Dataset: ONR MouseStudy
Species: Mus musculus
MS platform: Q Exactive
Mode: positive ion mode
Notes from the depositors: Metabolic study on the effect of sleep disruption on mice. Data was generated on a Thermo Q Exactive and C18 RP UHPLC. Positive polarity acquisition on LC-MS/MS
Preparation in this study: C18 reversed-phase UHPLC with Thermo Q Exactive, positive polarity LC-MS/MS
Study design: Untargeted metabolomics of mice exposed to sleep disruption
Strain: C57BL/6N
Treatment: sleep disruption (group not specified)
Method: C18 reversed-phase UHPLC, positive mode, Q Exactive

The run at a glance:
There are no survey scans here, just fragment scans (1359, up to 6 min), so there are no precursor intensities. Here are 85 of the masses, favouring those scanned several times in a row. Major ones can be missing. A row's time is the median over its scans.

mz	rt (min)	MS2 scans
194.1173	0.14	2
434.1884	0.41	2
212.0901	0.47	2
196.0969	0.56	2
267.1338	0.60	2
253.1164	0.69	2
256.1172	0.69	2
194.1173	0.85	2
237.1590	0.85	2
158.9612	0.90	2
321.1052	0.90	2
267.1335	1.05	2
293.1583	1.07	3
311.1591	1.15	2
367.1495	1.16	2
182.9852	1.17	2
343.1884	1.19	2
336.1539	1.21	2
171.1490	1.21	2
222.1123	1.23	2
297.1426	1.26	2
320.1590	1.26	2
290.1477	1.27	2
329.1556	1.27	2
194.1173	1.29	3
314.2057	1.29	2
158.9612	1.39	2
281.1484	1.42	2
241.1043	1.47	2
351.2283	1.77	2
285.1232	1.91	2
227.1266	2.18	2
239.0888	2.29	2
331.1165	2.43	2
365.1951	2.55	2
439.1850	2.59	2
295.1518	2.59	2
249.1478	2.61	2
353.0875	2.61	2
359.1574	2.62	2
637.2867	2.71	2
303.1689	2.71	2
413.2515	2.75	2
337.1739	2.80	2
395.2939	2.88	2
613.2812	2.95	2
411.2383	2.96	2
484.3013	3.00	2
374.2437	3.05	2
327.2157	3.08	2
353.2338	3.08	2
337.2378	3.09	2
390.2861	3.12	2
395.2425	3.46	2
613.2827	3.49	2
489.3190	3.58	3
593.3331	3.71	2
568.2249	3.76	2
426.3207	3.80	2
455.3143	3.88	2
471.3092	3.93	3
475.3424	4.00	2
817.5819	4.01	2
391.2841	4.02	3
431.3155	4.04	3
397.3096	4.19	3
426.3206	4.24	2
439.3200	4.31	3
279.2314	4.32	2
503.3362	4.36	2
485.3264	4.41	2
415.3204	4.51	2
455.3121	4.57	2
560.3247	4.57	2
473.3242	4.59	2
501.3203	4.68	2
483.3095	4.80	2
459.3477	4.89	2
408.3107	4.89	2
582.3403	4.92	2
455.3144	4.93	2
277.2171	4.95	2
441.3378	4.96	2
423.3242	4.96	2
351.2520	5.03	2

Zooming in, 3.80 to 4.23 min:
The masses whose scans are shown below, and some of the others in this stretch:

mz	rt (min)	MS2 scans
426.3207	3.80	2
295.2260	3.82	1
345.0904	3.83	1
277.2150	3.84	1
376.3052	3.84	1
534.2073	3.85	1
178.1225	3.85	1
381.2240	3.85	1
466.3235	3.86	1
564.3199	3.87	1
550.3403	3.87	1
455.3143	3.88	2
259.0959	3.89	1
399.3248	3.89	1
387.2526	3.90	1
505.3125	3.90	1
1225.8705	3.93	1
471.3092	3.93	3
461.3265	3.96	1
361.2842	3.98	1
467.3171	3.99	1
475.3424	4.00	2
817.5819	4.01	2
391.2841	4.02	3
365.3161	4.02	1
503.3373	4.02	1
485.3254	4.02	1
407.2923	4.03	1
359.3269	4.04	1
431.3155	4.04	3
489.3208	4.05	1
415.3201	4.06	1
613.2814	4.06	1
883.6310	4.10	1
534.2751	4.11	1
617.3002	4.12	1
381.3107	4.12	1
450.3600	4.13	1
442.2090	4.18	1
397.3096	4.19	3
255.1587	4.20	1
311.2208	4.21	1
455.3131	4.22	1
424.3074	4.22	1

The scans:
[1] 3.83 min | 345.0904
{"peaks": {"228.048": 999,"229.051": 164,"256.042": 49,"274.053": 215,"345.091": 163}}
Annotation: Best ion formula, uncertain: C17H17N2O4S+. A better scan would help confirm this. Estimated probability 0.72.
Peaks: 228.048 C13H10NOS+; 256.042 C14H10NO2S+; 274.053 C14H12NO3S+; 345.091 C17H17N2O4S+ (precursor)

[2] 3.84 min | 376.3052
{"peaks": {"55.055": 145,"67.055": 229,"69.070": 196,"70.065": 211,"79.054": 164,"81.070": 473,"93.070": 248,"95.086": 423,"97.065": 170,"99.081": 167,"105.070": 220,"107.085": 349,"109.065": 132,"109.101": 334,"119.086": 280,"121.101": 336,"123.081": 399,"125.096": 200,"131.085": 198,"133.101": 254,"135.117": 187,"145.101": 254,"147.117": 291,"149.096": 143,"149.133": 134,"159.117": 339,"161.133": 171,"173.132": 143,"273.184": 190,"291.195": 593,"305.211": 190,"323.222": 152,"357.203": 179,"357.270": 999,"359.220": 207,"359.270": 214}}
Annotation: Best ion formula, uncertain: C20H42NO5+. A better scan would help confirm this. Estimated probability 0.74.
Peaks: 55.055 C4H7+; 67.055 C5H7+; 69.070 C5H9+; 70.065 C4H8N+; 79.054 C6H7+; 81.070 C6H9+; 93.070 C7H9+; 95.086 C7H11+; 97.065 C6H9O+; 99.081 C6H11O+; 105.070 C8H9+; 107.085 C8H11+; 109.065 C7H9O+; 109.101 C8H13+; 119.086 C9H11+; 123.081 C8H11O+; 125.096 C8H13O+; 131.085 C10H11+; 135.117 C10H15+; 145.101 C11H13+; 147.117 C11H15+; 149.096 C10H13O+; 149.133 C11H17+; 159.117 C12H15+; 161.133 C12H17+; 173.132 C13H17+

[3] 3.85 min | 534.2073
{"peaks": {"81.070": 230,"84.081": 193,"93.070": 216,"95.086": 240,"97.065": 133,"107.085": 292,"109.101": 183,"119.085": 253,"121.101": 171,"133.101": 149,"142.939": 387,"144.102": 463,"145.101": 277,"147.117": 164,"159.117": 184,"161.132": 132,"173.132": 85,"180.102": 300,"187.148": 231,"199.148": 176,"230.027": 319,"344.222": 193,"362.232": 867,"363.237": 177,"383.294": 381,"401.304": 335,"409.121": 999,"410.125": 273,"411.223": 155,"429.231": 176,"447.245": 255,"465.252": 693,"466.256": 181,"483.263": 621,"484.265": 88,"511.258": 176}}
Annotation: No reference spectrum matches. Formula: undetermined. By mass alone: 173.132 C13H17+, 161.132 C12H17+, 159.117 C12H15+, 147.117 C11H15+, 145.101 C11H13+, 119.085 C9H11+, 109.101 C8H13+, 107.085 C8H11+, 95.086 C7H11+, 93.070 C7H9+, 84.081 C5H10N+, 81.070 C6H9+. Often a marker: 84.081 (lysine or pipecolate immonium); isomers are possible.

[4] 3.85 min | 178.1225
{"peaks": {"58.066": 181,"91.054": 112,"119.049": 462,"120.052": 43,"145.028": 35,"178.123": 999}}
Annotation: The ion is C11H16NO+. Estimated probability 1.00. Likely class: Benzene and substituted derivatives.
Structure candidates for C11H16NO [M]+, most likely first: (3-formylphenyl)methyl-trimethylazanium, C[N+](C)(C)Cc1cccc(C=O)c1: 0.34; (2-formylphenyl)methyl-trimethylazanium, C[N+](C)(C)Cc1ccccc1C=O: 0.27; trimethyl(phenacyl)azanium, C[N+](C)(C)CC(=O)c1ccccc1: 0.16; (4-formylphenyl)methyl-trimethylazanium, C[N+](C)(C)Cc1ccc(C=O)cc1: 0.04; none of these: 0.19
Peaks: 58.066 C3H8N+; 91.054 C7H7+; 119.049 C8H7O+; 178.123 C11H16NO+ (precursor)

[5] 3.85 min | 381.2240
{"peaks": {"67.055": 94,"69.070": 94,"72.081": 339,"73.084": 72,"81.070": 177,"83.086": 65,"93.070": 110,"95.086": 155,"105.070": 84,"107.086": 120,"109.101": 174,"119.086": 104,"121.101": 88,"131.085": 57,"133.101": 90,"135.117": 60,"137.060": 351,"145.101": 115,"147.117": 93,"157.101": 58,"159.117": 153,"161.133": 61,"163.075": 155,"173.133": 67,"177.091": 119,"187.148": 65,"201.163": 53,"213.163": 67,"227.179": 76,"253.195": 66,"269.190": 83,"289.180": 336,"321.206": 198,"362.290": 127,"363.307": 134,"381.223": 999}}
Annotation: Best ion formula, uncertain: C19H34NaO6+. This ion alone may not settle the call. Estimated probability 0.84.
Peaks: 67.055 C5H7+; 69.070 C5H9+; 81.070 C6H9+; 83.086 C6H11+; 93.070 C7H9+; 95.086 C7H11+; 105.070 C8H9+; 107.086 C8H11+; 109.101 C8H13+; 119.086 C9H11+; 131.085 C10H11+; 135.117 C10H15+; 137.060 C8H9O2+; 145.101 C11H13+; 147.117 C11H15+; 157.101 C12H13+; 159.117 C12H15+; 161.133 C12H17+; 163.075 C10H11O2+; 173.133 C13H17+; 177.091 C11H13O2+; 187.148 C14H19+; 201.163 C15H21+; 213.163 C16H21+; 227.179 C17H23+; 289.180 C18H25O3+; 321.206 C19H29O4+; 381.223 C19H34NaO6+ (precursor)

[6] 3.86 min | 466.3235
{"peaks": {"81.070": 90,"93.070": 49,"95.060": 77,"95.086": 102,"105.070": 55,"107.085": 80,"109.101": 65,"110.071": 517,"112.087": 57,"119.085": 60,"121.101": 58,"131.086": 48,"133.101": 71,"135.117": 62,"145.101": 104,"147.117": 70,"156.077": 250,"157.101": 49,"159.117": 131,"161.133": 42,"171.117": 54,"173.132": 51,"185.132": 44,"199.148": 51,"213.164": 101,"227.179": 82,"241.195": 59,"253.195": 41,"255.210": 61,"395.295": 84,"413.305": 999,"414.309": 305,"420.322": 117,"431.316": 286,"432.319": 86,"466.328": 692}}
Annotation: Best ion formula, uncertain: C25H44N3O5+. Estimated probability 0.53.
Structure candidates for C25H43N3O5 [M+H]+, most likely first: O=C(O)CCCCCCCCCCCCCCCCCC(=O)NC(Cc1cnc[nH]1)C(=O)O (in silico): 0.10; none of these: 0.90
Peaks: 81.070 C6H9+; 93.070 C7H9+; 95.060 C5H7N2+; 95.086 C7H11+; 105.070 C8H9+; 107.085 C8H11+; 109.101 C8H13+; 110.071 C5H8N3+; 112.087 C5H10N3+; 119.085 C9H11+; 131.086 C10H11+; 135.117 C10H15+; 145.101 C11H13+; 147.117 C11H15+; 156.077 C6H10N3O2+; 157.101 C12H13+; 159.117 C12H15+; 161.133 C12H17+; 171.117 C13H15+; 173.132 C13H17+; 185.132 C14H17+; 199.148 C15H19+; 213.164 C16H21+; 227.179 C17H23+; 241.195 C18H25+; 253.195 C19H25+; 255.210 C19H27+; 413.305 C25H39N3O2+•; 420.322 C24H42N3O3+; 431.316 C25H41N3O3+•; 466.328 C25H44N3O5+ (precursor)

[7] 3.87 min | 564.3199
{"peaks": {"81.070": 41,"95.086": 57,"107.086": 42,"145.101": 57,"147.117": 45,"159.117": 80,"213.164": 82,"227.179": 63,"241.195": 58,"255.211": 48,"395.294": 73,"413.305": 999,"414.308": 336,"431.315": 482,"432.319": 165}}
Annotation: C27H50NO9S+; most likely C27H46O9S as [M+NH4]+. No structure assigned.

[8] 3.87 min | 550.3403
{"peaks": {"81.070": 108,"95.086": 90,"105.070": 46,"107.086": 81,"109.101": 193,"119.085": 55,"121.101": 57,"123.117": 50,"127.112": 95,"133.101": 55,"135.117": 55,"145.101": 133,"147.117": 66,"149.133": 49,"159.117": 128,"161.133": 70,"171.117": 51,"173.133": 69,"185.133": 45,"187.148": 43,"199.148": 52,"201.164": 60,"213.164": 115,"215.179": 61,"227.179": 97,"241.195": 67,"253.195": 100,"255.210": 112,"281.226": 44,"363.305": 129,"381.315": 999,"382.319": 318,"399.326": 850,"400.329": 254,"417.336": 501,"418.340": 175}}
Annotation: The ion is C27H52NO8S+.

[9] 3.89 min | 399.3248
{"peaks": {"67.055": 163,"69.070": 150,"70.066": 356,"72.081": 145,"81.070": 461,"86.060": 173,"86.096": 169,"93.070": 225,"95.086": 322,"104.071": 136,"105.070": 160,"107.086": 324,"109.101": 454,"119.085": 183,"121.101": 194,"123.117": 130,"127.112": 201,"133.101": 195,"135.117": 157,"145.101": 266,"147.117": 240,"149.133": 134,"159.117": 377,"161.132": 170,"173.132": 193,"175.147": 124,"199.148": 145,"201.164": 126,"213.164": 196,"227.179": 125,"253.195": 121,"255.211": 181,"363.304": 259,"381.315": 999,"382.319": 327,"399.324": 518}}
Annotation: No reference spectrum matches. Formula: undetermined. Precursor loses H2O to 381.315, 2 H2O to 363.304. By mass alone: 173.132 C13H17+, 161.132 C12H17+, 159.117 C12H15+, 149.133 C11H17+, 147.117 C11H15+, 145.101 C11H13+, 135.117 C10H15+, 123.117 C9H15+, 119.085 C9H11+, 109.101 C8H13+, 107.086 C8H11+, 105.070 C8H9+, 104.071 C4H10NO2+, 95.086 C7H11+, 93.070 C7H9+, 86.096 C5H12N+, 86.060 C4H8NO+, 81.070 C6H9+, 72.081 C4H10N+, 70.066 C4H8N+, 69.070 C5H9+, 67.055 C5H7+. Often a marker: 86.096 (leucine or isoleucine immonium), 70.066 (proline immonium); isomers are possible.

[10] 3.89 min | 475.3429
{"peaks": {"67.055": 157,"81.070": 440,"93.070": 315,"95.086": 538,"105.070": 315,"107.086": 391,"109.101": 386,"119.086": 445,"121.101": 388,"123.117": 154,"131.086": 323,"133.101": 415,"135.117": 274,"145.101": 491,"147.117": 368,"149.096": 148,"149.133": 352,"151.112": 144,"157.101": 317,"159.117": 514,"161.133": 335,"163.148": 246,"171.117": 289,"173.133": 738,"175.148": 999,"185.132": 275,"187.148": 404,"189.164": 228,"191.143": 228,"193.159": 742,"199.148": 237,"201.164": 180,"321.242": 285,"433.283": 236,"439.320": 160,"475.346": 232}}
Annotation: The ion is C29H47O5+. This ion alone may not settle the call. Estimated probability 0.95.
Peaks: 67.055 C5H7+; 81.070 C6H9+; 93.070 C7H9+; 95.086 C7H11+; 105.070 C8H9+; 107.086 C8H11+; 109.101 C8H13+; 119.086 C9H11+; 123.117 C9H15+; 131.086 C10H11+; 135.117 C10H15+; 145.101 C11H13+; 147.117 C11H15+; 149.096 C10H13O+; 149.133 C11H17+; 151.112 C10H15O+; 157.101 C12H13+; 159.117 C12H15+; 161.133 C12H17+; 163.148 C12H19+; 171.117 C13H15+; 173.133 C13H17+; 175.148 C13H19+; 185.132 C14H17+; 187.148 C14H19+; 189.164 C14H21+; 191.143 C13H19O+; 193.159 C13H21O+; 199.148 C15H19+; 201.164 C15H21+; 321.242 C20H33O3+; 439.320 C29H43O3+; 475.346 C29H47O5+ (precursor)

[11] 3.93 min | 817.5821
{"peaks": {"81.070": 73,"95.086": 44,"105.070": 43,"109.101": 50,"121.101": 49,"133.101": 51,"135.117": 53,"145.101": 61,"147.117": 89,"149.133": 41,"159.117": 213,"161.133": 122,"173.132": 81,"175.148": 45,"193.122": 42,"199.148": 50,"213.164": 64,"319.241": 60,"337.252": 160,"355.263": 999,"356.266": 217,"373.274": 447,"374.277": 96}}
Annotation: The ion is C48H81O10+. Estimated probability 1.00. Likely class: Steroids and steroid derivatives.
Peaks: 81.070 C6H9+; 95.086 C7H11+; 105.070 C8H9+; 109.101 C8H13+; 135.117 C10H15+; 145.101 C11H13+; 147.117 C11H15+; 149.133 C11H17+; 159.117 C12H15+; 161.133 C12H17+; 173.132 C13H17+; 175.148 C13H19+; 193.122 C12H17O2+; 199.148 C15H19+; 213.164 C16H21+; 319.241 C24H31+; 337.252 C24H33O+; 355.263 C24H35O2+; 373.274 C24H37O3+

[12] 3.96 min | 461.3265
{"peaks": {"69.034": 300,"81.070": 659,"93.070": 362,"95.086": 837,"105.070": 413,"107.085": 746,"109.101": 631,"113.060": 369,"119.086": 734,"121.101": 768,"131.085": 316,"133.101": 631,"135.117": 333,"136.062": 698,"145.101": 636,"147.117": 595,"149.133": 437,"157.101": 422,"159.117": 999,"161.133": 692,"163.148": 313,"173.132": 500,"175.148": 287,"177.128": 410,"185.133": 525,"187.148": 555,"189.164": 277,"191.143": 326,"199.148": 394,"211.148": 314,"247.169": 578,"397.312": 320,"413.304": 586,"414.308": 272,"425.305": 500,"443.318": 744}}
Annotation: Precursor ion composition C28H45O5+; no structure assigned.
Peaks: 69.034 C4H5O+; 81.070 C6H9+; 93.070 C7H9+; 95.086 C7H11+; 105.070 C8H9+; 107.085 C8H11+; 109.101 C8H13+; 113.060 C6H9O2+; 119.086 C9H11+; 131.085 C10H11+; 135.117 C10H15+; 145.101 C11H13+; 147.117 C11H15+; 149.133 C11H17+; 157.101 C12H13+; 159.117 C12H15+; 161.133 C12H17+; 163.148 C12H19+; 173.132 C13H17+; 175.148 C13H19+; 177.128 C12H17O+; 185.133 C14H17+; 187.148 C14H19+; 189.164 C14H21+; 191.143 C13H19O+; 199.148 C15H19+; 211.148 C16H19+; 247.169 C16H23O2+; 397.312 C27H41O2+; 413.304 C27H41O3+; 425.305 C28H41O3+; 443.318 C28H43O4+

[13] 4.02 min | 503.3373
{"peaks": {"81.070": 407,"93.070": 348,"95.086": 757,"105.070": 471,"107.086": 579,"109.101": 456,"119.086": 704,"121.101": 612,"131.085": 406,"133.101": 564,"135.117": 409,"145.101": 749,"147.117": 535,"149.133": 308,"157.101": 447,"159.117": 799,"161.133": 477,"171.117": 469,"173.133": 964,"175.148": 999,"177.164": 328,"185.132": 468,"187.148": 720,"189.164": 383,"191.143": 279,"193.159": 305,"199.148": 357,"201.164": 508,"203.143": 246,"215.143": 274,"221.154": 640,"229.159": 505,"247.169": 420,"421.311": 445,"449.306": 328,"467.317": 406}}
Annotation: [M+H]+ of C30H46O6. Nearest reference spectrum ilexgeninA, CC1CCC2(C(=O)O)CCC3(C)C(=CCC4C5(C)CCC(O)C(C)(C(=O)O)C5CCC43C)C2C1(C)O; the fit is partial, so an isomer is as likely. Belongs to Lipids and lipid-like molecules / Prenol lipids.
Peaks: 81.070 C6H9+; 93.070 C7H9+; 95.086 C7H11+; 105.070 C8H9+; 107.086 C8H11+; 109.101 C8H13+; 119.086 C9H11+; 131.085 C10H11+; 135.117 C10H15+; 145.101 C11H13+; 147.117 C11H15+; 149.133 C11H17+; 157.101 C12H13+; 159.117 C12H15+; 161.133 C12H17+; 171.117 C13H15+; 173.133 C13H17+; 175.148 C13H19+; 177.164 C13H21+; 185.132 C14H17+; 187.148 C14H19+; 189.164 C14H21+; 193.159 C13H21O+; 199.148 C15H19+; 201.164 C15H21+; 221.154 C14H21O2+; 247.169 C16H23O2+; 421.311 C29H41O2+; 467.317 C30H43O4+

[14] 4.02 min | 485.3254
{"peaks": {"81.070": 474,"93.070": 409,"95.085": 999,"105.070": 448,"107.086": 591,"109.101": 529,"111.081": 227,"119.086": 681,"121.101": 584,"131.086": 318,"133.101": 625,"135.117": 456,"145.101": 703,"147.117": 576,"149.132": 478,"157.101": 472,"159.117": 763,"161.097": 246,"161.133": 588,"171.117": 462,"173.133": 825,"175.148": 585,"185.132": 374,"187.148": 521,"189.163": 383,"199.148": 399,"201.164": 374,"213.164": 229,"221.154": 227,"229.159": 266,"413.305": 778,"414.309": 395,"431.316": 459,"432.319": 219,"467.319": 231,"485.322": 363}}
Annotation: Comes out with scan 13, and together they fit one molecule, C30H46O6, as [M+H]+ there and [M+H-H2O]+ here. So this ion is probably C30H45O5+.
Peaks: 81.070 C6H9+; 93.070 C7H9+; 95.085 C7H11+; 105.070 C8H9+; 107.086 C8H11+; 109.101 C8H13+; 111.081 C7H11O+; 119.086 C9H11+; 131.086 C10H11+; 135.117 C10H15+; 145.101 C11H13+; 147.117 C11H15+; 149.132 C11H17+; 157.101 C12H13+; 159.117 C12H15+; 161.097 C11H13O+; 161.133 C12H17+; 171.117 C13H15+; 173.133 C13H17+; 175.148 C13H19+; 185.132 C14H17+; 187.148 C14H19+; 189.163 C14H21+; 199.148 C15H19+; 201.164 C15H21+; 213.164 C16H21+; 221.154 C14H21O2+; 229.159 C16H21O+; 413.305 C27H41O3+; 431.316 C27H43O4+; 467.319 C30H43O4+; 485.322 C30H45O5+ (precursor)

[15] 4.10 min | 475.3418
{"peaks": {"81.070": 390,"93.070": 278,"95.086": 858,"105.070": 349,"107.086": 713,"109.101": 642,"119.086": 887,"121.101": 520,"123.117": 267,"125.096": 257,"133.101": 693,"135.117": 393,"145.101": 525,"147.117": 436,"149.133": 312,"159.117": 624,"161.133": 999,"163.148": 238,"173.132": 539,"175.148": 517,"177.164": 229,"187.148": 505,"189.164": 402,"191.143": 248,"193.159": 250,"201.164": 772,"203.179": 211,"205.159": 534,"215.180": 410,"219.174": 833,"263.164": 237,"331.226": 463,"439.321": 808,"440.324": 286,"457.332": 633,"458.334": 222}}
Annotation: The ion is C29H47O5+. Estimated probability 0.99.
Peaks: 81.070 C6H9+; 93.070 C7H9+; 95.086 C7H11+; 105.070 C8H9+; 107.086 C8H11+; 109.101 C8H13+; 119.086 C9H11+; 123.117 C9H15+; 125.096 C8H13O+; 135.117 C10H15+; 145.101 C11H13+; 147.117 C11H15+; 149.133 C11H17+; 159.117 C12H15+; 161.133 C12H17+; 163.148 C12H19+; 173.132 C13H17+; 175.148 C13H19+; 177.164 C13H21+; 187.148 C14H19+; 189.164 C14H21+; 191.143 C13H19O+; 193.159 C13H21O+; 201.164 C15H21+; 203.179 C15H23+; 205.159 C14H21O+; 215.180 C16H23+; 219.174 C15H23O+; 263.164 C16H23O3+; 331.226 C21H31O3+; 439.321 C29H43O3+; 457.332 C29H45O4+

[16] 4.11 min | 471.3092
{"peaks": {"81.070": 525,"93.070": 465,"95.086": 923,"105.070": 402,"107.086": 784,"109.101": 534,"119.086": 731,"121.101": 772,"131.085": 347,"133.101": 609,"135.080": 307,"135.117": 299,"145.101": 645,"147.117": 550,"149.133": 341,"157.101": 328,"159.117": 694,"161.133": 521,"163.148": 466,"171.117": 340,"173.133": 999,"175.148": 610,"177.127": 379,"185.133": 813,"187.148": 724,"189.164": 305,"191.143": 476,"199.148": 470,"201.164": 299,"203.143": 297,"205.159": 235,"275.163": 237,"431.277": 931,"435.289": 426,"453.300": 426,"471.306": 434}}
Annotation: Best ion formula, uncertain: C29H43O5+. Estimated probability 0.50.
Peaks: 81.070 C6H9+; 93.070 C7H9+; 95.086 C7H11+; 105.070 C8H9+; 107.086 C8H11+; 109.101 C8H13+; 119.086 C9H11+; 131.085 C10H11+; 135.080 C9H11O+; 135.117 C10H15+; 145.101 C11H13+; 147.117 C11H15+; 149.133 C11H17+; 157.101 C12H13+; 159.117 C12H15+; 161.133 C12H17+; 163.148 C12H19+; 171.117 C13H15+; 173.133 C13H17+; 175.148 C13H19+; 177.127 C12H17O+; 185.133 C14H17+; 187.148 C14H19+; 189.164 C14H21+; 191.143 C13H19O+; 199.148 C15H19+; 201.164 C15H21+; 203.143 C14H19O+; 205.159 C14H21O+; 275.163 C17H23O3+; 431.277 C26H39O5+; 435.289 C29H39O3+; 453.300 C29H41O4+; 471.306 C29H43O5+ (precursor)

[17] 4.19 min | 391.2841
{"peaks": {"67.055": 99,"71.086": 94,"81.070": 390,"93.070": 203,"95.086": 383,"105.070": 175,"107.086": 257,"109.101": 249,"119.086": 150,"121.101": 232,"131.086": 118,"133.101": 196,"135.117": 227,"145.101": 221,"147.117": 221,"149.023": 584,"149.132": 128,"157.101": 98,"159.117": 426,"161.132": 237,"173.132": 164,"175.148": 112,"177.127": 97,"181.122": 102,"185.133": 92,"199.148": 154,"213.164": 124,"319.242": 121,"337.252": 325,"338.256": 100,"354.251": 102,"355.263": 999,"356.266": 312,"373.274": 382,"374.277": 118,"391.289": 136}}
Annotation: The ion is C24H39O4+. Estimated probability 1.00. Likely class: Steroids and steroid derivatives.
Peaks: 67.055 C5H7+; 71.086 C5H11+; 81.070 C6H9+; 93.070 C7H9+; 95.086 C7H11+; 105.070 C8H9+; 107.086 C8H11+; 109.101 C8H13+; 119.086 C9H11+; 131.086 C10H11+; 135.117 C10H15+; 145.101 C11H13+; 147.117 C11H15+; 149.023 C8H5O3+; 149.132 C11H17+; 157.101 C12H13+; 159.117 C12H15+; 161.132 C12H17+; 173.132 C13H17+; 175.148 C13H19+; 177.127 C12H17O+; 181.122 C11H17O2+; 185.133 C14H17+; 199.148 C15H19+; 213.164 C16H21+; 319.242 C24H31+; 337.252 C24H33O+; 355.263 C24H35O2+; 373.274 C24H37O3+

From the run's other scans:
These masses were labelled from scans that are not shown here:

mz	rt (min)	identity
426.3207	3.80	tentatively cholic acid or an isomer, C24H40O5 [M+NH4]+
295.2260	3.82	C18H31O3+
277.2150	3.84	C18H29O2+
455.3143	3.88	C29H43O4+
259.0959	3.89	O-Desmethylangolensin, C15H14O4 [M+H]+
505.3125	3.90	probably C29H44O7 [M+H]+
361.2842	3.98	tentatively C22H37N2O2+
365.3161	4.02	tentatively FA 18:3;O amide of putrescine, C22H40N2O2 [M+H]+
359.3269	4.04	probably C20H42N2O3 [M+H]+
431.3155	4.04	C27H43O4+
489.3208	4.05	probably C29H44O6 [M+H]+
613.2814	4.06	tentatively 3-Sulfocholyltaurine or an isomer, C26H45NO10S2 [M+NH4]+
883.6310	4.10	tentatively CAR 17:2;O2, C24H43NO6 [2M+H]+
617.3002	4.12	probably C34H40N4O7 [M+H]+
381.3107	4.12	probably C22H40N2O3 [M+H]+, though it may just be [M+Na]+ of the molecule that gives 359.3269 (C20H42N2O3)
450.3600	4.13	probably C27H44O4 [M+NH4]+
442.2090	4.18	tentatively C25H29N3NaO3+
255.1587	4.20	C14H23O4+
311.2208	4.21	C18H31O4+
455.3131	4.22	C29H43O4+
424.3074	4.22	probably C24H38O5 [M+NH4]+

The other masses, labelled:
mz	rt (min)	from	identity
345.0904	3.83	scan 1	tentatively C17H17N2O4S+
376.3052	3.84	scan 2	tentatively C20H42NO5+
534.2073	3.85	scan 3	unlabelled
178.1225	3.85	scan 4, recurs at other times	C11H16NO+ (perhaps background, or a peak's tail)
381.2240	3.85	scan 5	tentatively C19H34NaO6+
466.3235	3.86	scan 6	tentatively C25H44N3O5+
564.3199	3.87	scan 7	probably C27H46O9S [M+NH4]+
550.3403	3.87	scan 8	probably C27H52NO8S+
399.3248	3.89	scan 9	unlabelled
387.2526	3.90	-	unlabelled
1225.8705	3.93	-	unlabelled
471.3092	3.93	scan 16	tentatively C29H43O5+
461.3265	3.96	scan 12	C28H45O5+
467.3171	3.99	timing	probably [M+H-2H2O]+ of the molecule that gives 503.3373 (tentatively ilexgeninA or an isomer)
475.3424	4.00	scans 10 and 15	probably C29H47O5+
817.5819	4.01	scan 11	C48H81O10+
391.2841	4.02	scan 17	C24H39O4+
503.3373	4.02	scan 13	tentatively ilexgeninA or an isomer, C30H46O6 [M+H]+
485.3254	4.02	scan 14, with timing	probably [M+H-H2O]+ of the molecule that gives 503.3373 (tentatively ilexgeninA or an isomer)
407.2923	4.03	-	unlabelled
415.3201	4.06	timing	probably [M+H-H2O]+ of the molecule that gives 450.3600 (C27H44O4)
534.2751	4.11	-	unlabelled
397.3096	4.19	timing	probably [M+H-2H2O]+ of the molecule that gives 450.3600 (C27H44O4)

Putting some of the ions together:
- At 4.02 min, 3 masses probably come from one molecule, tentatively ilexgeninA or an isomer (C30H46O6): 503.3373 [M+H]+, 485.3254 [M+H-H2O]+ and 467.3171 [M+H-2H2O]+.
- At 4.13 min, 3 masses probably come from one molecule, C27H44O4: 450.3600 [M+NH4]+, 415.3201 [M+H-H2O]+ and 397.3096 [M+H-2H2O]+.